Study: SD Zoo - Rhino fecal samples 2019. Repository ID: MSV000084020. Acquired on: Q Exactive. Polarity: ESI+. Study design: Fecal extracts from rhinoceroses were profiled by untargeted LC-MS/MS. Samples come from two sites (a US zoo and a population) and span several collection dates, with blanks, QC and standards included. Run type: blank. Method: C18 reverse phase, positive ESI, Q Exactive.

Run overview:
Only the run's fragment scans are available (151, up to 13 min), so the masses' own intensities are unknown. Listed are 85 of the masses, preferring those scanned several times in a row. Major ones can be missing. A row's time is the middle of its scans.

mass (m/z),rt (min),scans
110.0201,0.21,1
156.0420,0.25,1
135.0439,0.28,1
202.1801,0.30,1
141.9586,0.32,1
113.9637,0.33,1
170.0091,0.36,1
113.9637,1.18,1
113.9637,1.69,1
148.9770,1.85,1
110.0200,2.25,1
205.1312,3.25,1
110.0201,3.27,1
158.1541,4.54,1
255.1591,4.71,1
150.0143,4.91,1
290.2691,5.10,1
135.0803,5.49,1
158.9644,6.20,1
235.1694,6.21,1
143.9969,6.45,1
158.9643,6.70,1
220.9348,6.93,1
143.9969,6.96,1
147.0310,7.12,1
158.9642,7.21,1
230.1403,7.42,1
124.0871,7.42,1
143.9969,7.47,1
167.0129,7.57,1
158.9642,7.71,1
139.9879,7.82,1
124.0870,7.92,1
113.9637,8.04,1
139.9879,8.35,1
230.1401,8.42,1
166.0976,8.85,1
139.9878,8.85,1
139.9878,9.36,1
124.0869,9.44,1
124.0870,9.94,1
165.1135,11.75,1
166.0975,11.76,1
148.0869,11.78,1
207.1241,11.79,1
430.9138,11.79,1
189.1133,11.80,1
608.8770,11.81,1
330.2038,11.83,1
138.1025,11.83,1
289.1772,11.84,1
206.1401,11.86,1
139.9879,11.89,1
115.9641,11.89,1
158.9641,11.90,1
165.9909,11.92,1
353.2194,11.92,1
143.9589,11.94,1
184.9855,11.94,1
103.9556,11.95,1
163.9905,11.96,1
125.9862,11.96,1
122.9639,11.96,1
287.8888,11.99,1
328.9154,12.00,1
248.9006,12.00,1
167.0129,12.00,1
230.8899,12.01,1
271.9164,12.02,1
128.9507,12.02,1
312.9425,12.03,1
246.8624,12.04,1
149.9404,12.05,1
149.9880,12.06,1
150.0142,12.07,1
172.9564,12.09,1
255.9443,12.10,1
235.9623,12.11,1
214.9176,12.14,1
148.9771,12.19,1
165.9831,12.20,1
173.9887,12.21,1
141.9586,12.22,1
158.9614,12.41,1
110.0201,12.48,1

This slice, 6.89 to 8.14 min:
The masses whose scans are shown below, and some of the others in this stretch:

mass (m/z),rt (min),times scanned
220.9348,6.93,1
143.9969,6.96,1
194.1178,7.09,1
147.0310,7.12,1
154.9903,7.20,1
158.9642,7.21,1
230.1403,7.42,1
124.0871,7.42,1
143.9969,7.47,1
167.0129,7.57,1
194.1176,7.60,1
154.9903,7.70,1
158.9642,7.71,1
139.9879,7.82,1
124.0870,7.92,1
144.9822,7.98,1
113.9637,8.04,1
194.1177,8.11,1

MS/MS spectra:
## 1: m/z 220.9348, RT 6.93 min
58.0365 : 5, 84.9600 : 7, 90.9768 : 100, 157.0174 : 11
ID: Likely inorganic or metal-containing ion. (p = 0.65)

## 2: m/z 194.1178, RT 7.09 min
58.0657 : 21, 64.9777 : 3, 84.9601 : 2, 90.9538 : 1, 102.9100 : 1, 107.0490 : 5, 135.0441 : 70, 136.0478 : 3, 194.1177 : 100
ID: Tentatively (4-carboxyphenyl)methyl-trimethylazanium, C[N+](C)(C)Cc1ccc(C(=O)O)cc1 (C11H16NO2, [M]+). (p = 0.58).
Structure candidates for C11H16NO2 [M]+, most likely first: (4-carboxyphenyl)methyl-trimethylazanium, C[N+](C)(C)Cc1ccc(C(=O)O)cc1 0.58 | (3-carboxyphenyl)methyl-trimethylazanium, C[N+](C)(C)Cc1cccc(C(=O)O)c1 0.06 | other 0.36
Annotated peaks: 58.0657: C3H8N+ | 107.0490: C7H7O+ (C4H9NO lost) | 135.0441: C8H7O2+ (C3H9N lost) | 194.1177: precursor

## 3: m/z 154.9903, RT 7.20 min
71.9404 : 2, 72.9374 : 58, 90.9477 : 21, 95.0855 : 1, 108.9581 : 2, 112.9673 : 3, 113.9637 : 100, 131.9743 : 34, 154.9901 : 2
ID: Likely inorganic or metal-containing ion. (p = 0.80)

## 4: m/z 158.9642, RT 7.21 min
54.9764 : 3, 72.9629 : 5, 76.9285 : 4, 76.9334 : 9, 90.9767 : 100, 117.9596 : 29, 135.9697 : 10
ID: Likely salt cluster ion. (p = 0.80)

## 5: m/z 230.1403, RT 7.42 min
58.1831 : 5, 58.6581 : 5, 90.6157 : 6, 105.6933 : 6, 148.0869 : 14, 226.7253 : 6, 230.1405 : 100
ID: Composition C12H16N5+; not identified further. This scan alone may not settle the call.

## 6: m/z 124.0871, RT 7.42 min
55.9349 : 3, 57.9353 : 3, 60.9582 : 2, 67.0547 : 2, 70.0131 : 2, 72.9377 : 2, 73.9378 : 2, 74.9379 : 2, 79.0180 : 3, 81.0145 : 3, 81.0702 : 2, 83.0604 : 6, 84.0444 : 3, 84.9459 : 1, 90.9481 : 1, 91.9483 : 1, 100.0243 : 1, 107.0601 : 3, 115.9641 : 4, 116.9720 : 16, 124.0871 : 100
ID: Composition C6H10N3+; not identified further.

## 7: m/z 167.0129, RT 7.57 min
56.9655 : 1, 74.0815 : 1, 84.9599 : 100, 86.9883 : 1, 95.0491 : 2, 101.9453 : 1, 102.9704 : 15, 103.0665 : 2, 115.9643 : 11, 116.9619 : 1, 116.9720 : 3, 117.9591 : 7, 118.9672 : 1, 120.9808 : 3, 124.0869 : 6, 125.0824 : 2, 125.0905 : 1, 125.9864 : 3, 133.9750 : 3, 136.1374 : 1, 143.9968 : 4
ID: Likely inorganic or metal-containing ion. (p = 0.80)

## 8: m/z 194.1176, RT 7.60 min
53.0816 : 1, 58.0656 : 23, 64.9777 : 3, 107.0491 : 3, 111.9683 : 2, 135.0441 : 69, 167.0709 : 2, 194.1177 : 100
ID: Tentatively (4-carboxyphenyl)methyl-trimethylazanium, C[N+](C)(C)Cc1ccc(C(=O)O)cc1 (C11H16NO2, [M]+). (p = 0.58).
Structure candidates for C11H16NO2 [M]+, most likely first: (4-carboxyphenyl)methyl-trimethylazanium, C[N+](C)(C)Cc1ccc(C(=O)O)cc1 0.58 | (3-carboxyphenyl)methyl-trimethylazanium, C[N+](C)(C)Cc1cccc(C(=O)O)c1 0.06 | other 0.36
Annotated peaks: 58.0656: C3H8N+ | 107.0491: C7H7O+ (C4H9NO lost) | 135.0441: C8H7O2+ (C3H9N lost) | 194.1177: precursor

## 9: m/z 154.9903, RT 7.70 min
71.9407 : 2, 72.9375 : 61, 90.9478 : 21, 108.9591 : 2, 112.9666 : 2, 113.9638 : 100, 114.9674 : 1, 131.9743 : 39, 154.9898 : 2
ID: Likely inorganic or metal-containing ion. (p = 0.80)

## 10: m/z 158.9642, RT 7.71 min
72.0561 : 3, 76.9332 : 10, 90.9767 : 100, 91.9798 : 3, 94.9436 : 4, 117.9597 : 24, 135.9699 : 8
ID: Likely salt cluster ion. (p = 0.80)

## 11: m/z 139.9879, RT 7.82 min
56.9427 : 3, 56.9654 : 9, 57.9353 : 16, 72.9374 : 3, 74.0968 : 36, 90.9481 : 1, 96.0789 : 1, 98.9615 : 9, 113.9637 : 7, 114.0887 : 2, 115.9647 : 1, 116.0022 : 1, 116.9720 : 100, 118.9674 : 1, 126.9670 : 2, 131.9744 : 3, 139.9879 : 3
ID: Likely inorganic or metal-containing ion. This scan alone may not settle the call. (p = 0.78)

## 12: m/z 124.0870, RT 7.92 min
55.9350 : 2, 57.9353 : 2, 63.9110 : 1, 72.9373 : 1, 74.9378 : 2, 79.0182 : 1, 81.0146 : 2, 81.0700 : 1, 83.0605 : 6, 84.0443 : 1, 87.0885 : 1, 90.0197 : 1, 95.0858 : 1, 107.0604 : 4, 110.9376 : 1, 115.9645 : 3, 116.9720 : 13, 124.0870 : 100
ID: Composition C6H10N3+; not identified further.

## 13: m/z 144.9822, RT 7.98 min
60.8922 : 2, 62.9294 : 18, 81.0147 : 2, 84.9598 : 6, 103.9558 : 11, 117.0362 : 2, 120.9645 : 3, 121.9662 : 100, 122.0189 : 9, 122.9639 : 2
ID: Likely inorganic or metal-containing ion. (p = 0.80)

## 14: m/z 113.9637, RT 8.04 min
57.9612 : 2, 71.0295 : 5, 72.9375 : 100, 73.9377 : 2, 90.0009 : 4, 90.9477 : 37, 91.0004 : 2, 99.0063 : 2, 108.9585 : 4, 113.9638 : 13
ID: Likely iron adduct ion: FeC2H4NO+. (p = 0.97)

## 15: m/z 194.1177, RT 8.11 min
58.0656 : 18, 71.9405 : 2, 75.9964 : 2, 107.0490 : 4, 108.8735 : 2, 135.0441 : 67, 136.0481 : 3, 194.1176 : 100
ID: Tentatively (4-carboxyphenyl)methyl-trimethylazanium, C[N+](C)(C)Cc1ccc(C(=O)O)cc1 (C11H16NO2, [M]+). (p = 0.58).
Structure candidates for C11H16NO2 [M]+, most likely first: (4-carboxyphenyl)methyl-trimethylazanium, C[N+](C)(C)Cc1ccc(C(=O)O)cc1 0.58 | (3-carboxyphenyl)methyl-trimethylazanium, C[N+](C)(C)Cc1cccc(C(=O)O)c1 0.06 | other 0.36
Annotated peaks: 58.0656: C3H8N+ | 107.0490: C7H7O+ (C4H9NO lost) | 135.0441: C8H7O2+ (C3H9N lost) | 194.1176: precursor

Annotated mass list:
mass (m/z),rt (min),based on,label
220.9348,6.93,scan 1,probably an inorganic or metal-containing ion
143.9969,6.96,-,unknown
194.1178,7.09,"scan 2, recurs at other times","tentatively (4-carboxyphenyl)methyl-trimethylazanium, C11H16NO2 [M]+, usually a lab contaminant (perhaps background, or a peak's tail)"
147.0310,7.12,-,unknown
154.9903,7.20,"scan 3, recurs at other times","probably an inorganic or metal-containing ion (perhaps background, or a peak's tail)"
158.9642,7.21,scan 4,probably a salt cluster ion
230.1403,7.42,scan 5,probably C12H16N5+
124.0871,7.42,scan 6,probably C6H10N3+
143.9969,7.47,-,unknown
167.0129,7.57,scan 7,probably an inorganic or metal-containing ion
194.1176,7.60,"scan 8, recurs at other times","tentatively (4-carboxyphenyl)methyl-trimethylazanium, C11H16NO2 [M]+, usually a lab contaminant (perhaps background, or a peak's tail)"
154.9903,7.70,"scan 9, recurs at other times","probably an inorganic or metal-containing ion (perhaps background, or a peak's tail)"
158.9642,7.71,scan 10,probably a salt cluster ion
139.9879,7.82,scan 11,probably an inorganic or metal-containing ion
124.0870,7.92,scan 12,probably C6H10N3+
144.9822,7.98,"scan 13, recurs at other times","probably an inorganic or metal-containing ion (perhaps background, or a peak's tail)"
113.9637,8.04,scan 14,probably an iron adduct ion
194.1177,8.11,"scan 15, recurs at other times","tentatively (4-carboxyphenyl)methyl-trimethylazanium, C11H16NO2 [M]+, usually a lab contaminant (perhaps background, or a peak's tail)"